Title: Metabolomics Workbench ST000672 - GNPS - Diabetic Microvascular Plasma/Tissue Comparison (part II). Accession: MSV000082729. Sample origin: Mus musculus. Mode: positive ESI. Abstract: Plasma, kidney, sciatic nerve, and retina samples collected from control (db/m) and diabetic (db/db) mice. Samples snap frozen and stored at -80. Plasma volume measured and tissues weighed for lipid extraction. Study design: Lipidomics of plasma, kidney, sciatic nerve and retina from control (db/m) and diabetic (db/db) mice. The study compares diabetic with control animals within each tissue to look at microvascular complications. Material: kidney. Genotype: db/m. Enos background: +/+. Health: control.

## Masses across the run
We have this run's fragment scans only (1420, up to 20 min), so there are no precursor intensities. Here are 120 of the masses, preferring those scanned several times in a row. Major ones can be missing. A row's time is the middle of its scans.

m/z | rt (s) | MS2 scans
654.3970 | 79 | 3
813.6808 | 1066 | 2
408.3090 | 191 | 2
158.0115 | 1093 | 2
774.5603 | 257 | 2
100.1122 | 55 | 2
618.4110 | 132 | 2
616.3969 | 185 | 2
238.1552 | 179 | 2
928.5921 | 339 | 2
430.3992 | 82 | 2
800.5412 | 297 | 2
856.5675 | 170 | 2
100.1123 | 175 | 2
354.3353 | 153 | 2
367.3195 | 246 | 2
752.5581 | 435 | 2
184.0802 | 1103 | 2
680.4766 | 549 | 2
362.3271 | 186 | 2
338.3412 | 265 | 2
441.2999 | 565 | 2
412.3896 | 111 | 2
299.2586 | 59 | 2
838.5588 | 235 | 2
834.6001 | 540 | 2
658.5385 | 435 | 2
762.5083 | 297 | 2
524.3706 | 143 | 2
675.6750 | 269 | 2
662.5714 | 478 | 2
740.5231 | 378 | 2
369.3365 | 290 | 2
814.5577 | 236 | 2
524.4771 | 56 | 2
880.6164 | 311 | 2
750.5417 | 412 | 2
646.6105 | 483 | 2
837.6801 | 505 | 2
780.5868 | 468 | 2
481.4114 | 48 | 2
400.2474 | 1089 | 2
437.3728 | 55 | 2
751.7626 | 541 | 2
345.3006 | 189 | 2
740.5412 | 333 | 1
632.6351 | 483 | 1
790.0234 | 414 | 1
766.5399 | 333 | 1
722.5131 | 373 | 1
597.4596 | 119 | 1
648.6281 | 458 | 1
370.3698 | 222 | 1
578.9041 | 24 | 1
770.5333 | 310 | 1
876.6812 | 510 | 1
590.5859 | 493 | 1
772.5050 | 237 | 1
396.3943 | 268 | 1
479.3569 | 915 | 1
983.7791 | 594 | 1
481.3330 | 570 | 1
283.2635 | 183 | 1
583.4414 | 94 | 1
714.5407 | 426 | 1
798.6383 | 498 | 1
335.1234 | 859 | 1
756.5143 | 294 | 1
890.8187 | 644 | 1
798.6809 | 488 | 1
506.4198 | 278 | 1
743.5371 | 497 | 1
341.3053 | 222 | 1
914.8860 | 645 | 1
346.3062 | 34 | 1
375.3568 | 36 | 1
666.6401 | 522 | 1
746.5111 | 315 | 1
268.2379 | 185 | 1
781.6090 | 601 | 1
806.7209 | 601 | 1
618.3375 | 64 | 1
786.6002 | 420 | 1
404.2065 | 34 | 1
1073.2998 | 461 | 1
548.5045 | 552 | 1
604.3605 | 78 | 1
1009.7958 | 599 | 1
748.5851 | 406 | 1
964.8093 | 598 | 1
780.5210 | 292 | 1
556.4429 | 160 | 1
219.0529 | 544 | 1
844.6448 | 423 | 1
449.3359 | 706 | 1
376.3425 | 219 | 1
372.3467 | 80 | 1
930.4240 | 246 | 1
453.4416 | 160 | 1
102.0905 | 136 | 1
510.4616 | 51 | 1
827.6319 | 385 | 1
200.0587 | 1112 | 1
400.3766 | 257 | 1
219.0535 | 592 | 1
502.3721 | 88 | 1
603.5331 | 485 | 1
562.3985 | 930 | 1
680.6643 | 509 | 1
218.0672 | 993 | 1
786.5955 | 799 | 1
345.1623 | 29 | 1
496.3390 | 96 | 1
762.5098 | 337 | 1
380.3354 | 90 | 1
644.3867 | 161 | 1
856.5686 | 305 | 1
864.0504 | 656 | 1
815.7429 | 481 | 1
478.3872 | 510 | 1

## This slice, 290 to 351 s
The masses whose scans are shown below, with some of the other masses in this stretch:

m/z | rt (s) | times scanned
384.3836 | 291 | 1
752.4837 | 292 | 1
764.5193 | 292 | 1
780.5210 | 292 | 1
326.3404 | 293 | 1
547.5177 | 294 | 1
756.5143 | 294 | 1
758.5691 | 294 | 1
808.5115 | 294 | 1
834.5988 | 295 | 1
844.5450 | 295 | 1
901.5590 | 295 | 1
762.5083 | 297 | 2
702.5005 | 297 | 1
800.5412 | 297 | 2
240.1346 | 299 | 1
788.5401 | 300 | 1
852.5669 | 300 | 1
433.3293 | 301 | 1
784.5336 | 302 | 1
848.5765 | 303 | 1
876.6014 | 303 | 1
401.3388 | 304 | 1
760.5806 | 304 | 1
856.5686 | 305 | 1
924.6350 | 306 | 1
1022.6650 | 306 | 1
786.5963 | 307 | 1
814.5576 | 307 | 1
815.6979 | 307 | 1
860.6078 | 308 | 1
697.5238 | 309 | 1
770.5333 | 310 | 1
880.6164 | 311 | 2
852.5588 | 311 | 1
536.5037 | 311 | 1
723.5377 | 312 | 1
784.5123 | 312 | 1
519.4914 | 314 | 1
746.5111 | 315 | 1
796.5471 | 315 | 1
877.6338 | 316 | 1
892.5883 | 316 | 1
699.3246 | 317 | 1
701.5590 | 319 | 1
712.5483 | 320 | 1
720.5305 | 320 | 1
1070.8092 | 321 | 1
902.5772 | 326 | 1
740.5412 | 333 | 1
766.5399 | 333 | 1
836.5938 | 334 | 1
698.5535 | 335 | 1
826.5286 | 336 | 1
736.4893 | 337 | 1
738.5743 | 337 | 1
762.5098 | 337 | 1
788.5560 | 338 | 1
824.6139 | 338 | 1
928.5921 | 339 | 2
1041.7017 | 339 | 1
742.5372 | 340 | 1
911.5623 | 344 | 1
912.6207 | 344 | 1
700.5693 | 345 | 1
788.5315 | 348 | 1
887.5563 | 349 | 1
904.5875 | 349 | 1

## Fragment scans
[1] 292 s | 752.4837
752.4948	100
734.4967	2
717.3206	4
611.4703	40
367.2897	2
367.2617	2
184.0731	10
Tentative composition C41H71NO9P+. Class: Glycerophospholipids.
Peak assignments:
752.4948 = C41H71NO9P+ (precursor)
611.4703 = C39H63O5+

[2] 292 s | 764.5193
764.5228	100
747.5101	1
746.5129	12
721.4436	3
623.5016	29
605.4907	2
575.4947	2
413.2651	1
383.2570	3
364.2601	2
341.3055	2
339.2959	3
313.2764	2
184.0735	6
Ion formula C43H75NO8P+; adduct and structure open.

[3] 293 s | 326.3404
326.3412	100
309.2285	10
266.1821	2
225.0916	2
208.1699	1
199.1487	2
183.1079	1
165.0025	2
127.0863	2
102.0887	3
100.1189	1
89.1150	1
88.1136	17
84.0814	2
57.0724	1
Tentative composition C21H44NO+.

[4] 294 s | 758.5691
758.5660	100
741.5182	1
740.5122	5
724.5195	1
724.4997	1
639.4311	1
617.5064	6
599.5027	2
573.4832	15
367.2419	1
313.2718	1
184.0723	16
Fragments are those of a phosphatidylcholine. Mass fits PC 34:2, C42H80NO8P, as [M+H]+.
Peak assignments:
758.5660 = C42H81NO8P+ (precursor)
617.5064 = C39H70O3P+
599.5027 = C39H67O4+

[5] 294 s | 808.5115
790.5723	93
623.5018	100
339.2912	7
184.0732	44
Level 3: PS 38:6 | C44H74NO10P | [M+H]+. Only the total of carbons and double bonds is known.
Peak assignments:
339.2912 = C21H39O3+

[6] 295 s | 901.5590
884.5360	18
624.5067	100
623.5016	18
Tentative composition C47H83NO13P+. The selected precursor is its M+1 isotope peak.

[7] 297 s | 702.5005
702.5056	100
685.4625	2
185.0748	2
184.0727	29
Likely the lipid PC 30:2 (C38H72NO8P, [M+H]+). A better scan would help confirm this.

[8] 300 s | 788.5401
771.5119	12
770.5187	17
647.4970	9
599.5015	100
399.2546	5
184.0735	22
Lipid: PG 36:4 (C42H75O10P, [M+NH4]+). Only the total of carbons and double bonds is known.
Peak assignments:
599.5015 = C39H67O4+

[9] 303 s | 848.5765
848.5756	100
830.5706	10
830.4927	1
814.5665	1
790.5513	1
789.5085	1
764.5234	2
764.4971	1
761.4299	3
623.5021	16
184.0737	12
Ion C48H83NO9P+, likely [M+H]+ of C48H82NO9P; structure open.
Peak assignments:
848.5756 = C48H83NO9P+ (precursor)
830.5706 = C48H81NO8P+ (H2O lost)
789.5085 = C45H74O9P+ (C3H9N lost)
764.5234 = C43H75NO8P+ (C5H8O lost)

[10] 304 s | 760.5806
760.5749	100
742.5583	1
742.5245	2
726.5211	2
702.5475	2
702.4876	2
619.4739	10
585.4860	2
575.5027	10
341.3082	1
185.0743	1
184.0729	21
Lipid: PC 34:1 (C42H82NO8P, [M+H]+). Only the total of carbons and double bonds is known.
Peak assignments:
702.5475 = C39H77NO7P+ (C3H6O lost)
619.4739 = C34H68O7P+
575.5027 = C37H67O4+

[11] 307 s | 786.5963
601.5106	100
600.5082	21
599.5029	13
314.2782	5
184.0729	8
Tentative composition C44H85NO8P+.
Peak assignments:
601.5106 = C38H67NO4+•

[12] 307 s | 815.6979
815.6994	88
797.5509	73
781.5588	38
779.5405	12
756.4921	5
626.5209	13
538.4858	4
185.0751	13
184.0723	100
[M+H]+ of SM 42:1;O2, C47H95N2O6P (rule-based lipid annotation). Only the total of carbons and double bonds is known.

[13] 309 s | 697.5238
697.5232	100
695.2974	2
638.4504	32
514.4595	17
Lipid SM 32:1;O2 (C37H75N2O6P, [M+Na]+); chains and positions are not fixed.
Peak assignments:
697.5232 = C37H75N2NaO6P+ (precursor)
638.4504 = C34H66NNaO6P+ (C3H9N lost)
514.4595 = C32H61NNaO2+

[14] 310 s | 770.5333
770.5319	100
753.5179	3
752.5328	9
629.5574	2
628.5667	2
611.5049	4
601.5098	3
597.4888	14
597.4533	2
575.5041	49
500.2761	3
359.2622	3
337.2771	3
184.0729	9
Tentatively the lipid PC 34:4;O (C42H77NO9P, [M]+).
Peak assignments:
770.5319 = C42H77NO9P+ (precursor)
628.5667 = C41H74NO3+
575.5041 = C37H67O4+
500.2761 = C25H43NO7P+

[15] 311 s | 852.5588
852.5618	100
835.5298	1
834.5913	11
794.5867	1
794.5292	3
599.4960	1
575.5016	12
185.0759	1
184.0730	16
[M+NH4]+ of PI 34:2, C43H79O13P (rule-based lipid annotation). Only the total of carbons and double bonds is known.
Peak assignments:
852.5618 = C43H83NO13P+ (precursor)
835.5298 = C43H80O13P+ (NH3 lost)
575.5016 = C37H67O4+

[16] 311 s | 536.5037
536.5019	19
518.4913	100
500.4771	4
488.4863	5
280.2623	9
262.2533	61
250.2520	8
Ion formula C34H66NO3+; adduct and structure open. Class: Sphingolipids.
Peak assignments:
536.5019 = C34H66NO3+ (precursor)
518.4913 = C34H64NO2+ (H2O lost)
488.4863 = C33H62NO+ (CH4O2 lost)
280.2623 = C18H34NO+
262.2533 = C18H32N+
250.2520 = C17H32N+

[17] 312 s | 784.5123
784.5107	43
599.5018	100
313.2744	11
Ion formula C42H75NO10P+; adduct and structure open. Class: Glycerophospholipids.
Peak assignments:
784.5107 = C42H75NO10P+ (precursor)
599.5018 = C39H67O4+
313.2744 = C19H37O3+

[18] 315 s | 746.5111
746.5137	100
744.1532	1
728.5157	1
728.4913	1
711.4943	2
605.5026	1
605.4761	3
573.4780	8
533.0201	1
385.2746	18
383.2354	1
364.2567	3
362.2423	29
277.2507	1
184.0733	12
Ion formula C43H73NO7P+; adduct and structure open.

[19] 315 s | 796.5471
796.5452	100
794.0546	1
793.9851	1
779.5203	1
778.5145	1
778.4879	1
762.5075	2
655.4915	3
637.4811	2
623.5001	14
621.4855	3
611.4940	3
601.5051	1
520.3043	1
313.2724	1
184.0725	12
Ion C44H79NO9P+, likely [M+H]+ of C44H78NO9P; structure open.
Peak assignments:
796.5452 = C44H79NO9P+ (precursor)
779.5203 = C44H76O9P+ (NH3 lost)
762.5075 = C43H73NO8P+
520.3043 = C25H47NO8P+
313.2724 = C19H37O3+

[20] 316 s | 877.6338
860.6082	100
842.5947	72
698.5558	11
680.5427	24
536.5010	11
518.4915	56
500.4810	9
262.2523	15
Ion C46H89N2O13+, likely [M+NH4]+ of C46H85NO13; structure open. Class: Sphingolipids.
Peak assignments:
860.6082 = C46H86NO13+ (NH3 lost)
698.5558 = C40H76NO8+
518.4915 = C34H64NO2+
262.2523 = C18H32N+

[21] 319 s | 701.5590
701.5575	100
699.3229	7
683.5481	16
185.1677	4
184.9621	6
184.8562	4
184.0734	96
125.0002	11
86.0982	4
Lipid: SM 34:2;O2 (C39H77N2O6P, [M+H]+). Only the total of carbons and double bonds is known.
Peak assignments:
701.5575 = C39H78N2O6P+ (precursor)
683.5481 = C39H76N2O5P+ (H2O lost)
125.0002 = C2H6O4P+

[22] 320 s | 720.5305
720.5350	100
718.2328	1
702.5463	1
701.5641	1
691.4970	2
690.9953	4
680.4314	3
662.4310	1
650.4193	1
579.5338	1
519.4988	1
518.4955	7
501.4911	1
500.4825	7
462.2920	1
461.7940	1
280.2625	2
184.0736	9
Formula candidates: C42H75NO6P+, score 0.25.

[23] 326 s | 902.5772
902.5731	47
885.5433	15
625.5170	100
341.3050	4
phosphatidylinositol; PI 38:5; C47H81O13P; [M+NH4]+. Sum composition; the individual chains are not resolved.
Peak assignments:
902.5731 = C47H85NO13P+ (precursor)
341.3050 = C21H41O3+

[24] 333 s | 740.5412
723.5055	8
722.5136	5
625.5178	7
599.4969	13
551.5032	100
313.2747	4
Level 3: PG 32:0 | C38H75O10P | [M+NH4]+.
Peak assignments:
625.5178 = C34H74O7P+
551.5032 = C35H67O4+
313.2747 = C19H37O3+

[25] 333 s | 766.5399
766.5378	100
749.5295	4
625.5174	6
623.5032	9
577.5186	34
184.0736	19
Level 4: C43H77NO8P+.
Peak assignments:
766.5378 = C43H77NO8P+ (precursor)
577.5186 = C37H69O4+

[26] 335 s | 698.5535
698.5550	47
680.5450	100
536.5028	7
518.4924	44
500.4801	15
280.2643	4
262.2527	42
Ion C40H76NO8+, likely [M+H]+ of C40H75NO8; structure open. Class: Sphingolipids.
Peak assignments:
698.5550 = C40H76NO8+ (precursor)
680.5450 = C40H74NO7+ (H2O lost)
536.5028 = C34H66NO3+
518.4924 = C34H64NO2+
280.2643 = C18H34NO+
262.2527 = C18H32N+

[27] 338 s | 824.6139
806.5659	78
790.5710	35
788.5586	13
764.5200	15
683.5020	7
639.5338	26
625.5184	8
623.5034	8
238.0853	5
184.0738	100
Tentative composition C47H87NO8P+.
Peak assignments:
790.5710 = C46H81NO7P+
683.5020 = C39H72O7P+
623.5034 = C34H72O7P+

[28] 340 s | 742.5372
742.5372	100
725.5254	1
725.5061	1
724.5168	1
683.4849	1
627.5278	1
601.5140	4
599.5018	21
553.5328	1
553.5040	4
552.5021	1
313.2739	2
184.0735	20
Ion formula C41H77NO8P+; adduct and structure open. Class: Glycerophospholipids.
Peak assignments:
742.5372 = C41H77NO8P+ (precursor)
599.5018 = C39H67O4+
553.5328 = C39H69O+
552.5021 = C34H66NO4+
313.2739 = C19H37O3+

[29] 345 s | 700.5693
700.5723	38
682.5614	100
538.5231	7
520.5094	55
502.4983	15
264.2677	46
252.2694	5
Level 3: HexCer 18:1;O2/16:0 | C40H77NO8 | [M+H]+. Double-bond positions are not determined.
Peak assignments:
700.5723 = C40H78NO8+ (precursor)
682.5614 = C40H76NO7+ (H2O lost)
538.5231 = C34H68NO3+
520.5094 = C34H66NO2+
502.4983 = C34H64NO+
264.2677 = C18H34N+
252.2694 = C17H34N+

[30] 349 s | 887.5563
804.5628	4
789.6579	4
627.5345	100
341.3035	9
Tentatively the lipid PI 38:4 (C47H83O13P, [M+H]+).
Peak assignments:
627.5345 = C41H71O4+
341.3035 = C21H41O3+

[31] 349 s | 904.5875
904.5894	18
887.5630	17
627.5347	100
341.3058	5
Comes out with scan 30, and together they fit one molecule, C47H83O13P, as [M+H]+ there and [M+NH4]+ here. The ion is then C47H87NO13P+.
Peak assignments:
904.5894 = C47H87NO13P+ (precursor)
887.5630 = C47H84O13P+ (NH3 lost)
627.5347 = C41H71O4+
341.3058 = C21H41O3+

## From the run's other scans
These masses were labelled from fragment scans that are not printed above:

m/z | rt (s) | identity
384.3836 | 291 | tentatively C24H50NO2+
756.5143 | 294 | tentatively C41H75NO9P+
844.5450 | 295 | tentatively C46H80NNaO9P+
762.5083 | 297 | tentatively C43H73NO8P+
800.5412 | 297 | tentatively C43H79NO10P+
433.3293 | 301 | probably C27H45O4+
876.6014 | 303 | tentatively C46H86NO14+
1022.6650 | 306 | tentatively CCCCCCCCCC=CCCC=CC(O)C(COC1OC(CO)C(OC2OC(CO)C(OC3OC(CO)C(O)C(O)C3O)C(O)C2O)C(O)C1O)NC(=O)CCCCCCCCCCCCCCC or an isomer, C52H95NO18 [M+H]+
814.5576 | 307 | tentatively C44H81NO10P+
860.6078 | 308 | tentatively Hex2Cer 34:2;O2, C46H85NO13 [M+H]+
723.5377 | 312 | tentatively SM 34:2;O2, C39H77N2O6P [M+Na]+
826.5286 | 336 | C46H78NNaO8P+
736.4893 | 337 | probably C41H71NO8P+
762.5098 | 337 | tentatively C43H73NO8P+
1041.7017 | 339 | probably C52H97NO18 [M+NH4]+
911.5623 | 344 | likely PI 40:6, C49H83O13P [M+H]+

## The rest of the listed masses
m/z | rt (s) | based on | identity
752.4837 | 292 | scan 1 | tentatively C41H71NO9P+
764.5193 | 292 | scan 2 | probably C43H75NO8P+
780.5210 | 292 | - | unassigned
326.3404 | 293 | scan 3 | tentatively C21H44NO+
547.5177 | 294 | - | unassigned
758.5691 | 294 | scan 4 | PC 34:2, C42H80NO8P [M+H]+
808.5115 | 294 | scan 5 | PS 38:6, C44H74NO10P [M+H]+
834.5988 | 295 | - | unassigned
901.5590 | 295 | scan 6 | perhaps an isotope peak of C47H83NO13P+
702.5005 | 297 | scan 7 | likely PC 30:2, C38H72NO8P [M+H]+
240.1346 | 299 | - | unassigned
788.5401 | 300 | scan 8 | PG 36:4 or its isomer BMP, C42H75O10P [M+NH4]+
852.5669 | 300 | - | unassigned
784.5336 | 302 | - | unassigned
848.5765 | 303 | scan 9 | probably C48H82NO9P [M+H]+
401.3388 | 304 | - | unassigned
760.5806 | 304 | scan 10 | PC 34:1, C42H82NO8P [M+H]+
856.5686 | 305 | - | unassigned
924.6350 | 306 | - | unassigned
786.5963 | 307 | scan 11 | tentatively C44H85NO8P+
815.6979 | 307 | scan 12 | SM 42:1;O2, C47H95N2O6P [M+H]+
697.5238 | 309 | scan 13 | SM 32:1;O2, C37H75N2O6P [M+Na]+
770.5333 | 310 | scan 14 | tentatively PC 34:4;O, C42H77NO9P [M]+
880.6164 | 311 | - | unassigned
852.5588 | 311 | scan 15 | PI 34:2, C43H79O13P [M+NH4]+
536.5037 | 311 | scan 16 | C34H66NO3+
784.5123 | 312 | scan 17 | C42H75NO10P+
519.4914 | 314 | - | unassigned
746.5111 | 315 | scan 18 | C43H73NO7P+
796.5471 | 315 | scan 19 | probably C44H78NO9P [M+H]+
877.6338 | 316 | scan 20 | probably C46H85NO13 [M+NH4]+
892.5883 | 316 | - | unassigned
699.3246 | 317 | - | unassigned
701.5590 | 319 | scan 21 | SM 34:2;O2, C39H77N2O6P [M+H]+
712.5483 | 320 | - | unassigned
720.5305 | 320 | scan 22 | unassigned
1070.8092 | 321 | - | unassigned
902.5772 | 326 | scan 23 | PI 38:5, C47H81O13P [M+NH4]+
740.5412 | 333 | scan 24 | PG 32:0 or its isomer BMP, C38H75O10P [M+NH4]+
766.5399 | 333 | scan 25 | C43H77NO8P+
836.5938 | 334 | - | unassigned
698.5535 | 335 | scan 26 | probably C40H75NO8 [M+H]+
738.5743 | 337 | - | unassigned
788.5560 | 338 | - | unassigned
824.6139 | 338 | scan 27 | tentatively C47H87NO8P+
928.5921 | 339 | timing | probably [M+NH4]+ of the molecule that gives 911.5623 (likely PI 40:6)
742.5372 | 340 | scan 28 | C41H77NO8P+
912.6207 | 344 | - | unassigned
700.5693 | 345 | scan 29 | HexCer 18:1;O2/16:0, C40H77NO8 [M+H]+
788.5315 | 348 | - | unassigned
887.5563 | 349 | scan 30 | tentatively PI 38:4, C47H83O13P [M+H]+
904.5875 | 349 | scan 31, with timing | probably [M+NH4]+ of the molecule that gives 887.5563 (tentatively PI 38:4)

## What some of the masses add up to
- At 344 s, 2 masses probably come from one molecule, likely PI 40:6 (C49H83O13P): 911.5623 [M+H]+ and 928.5921 [M+NH4]+.
- At 349 s, 2 masses probably come from one molecule, tentatively PI 38:4 (C47H83O13P): 887.5563 [M+H]+ and 904.5875 [M+NH4]+.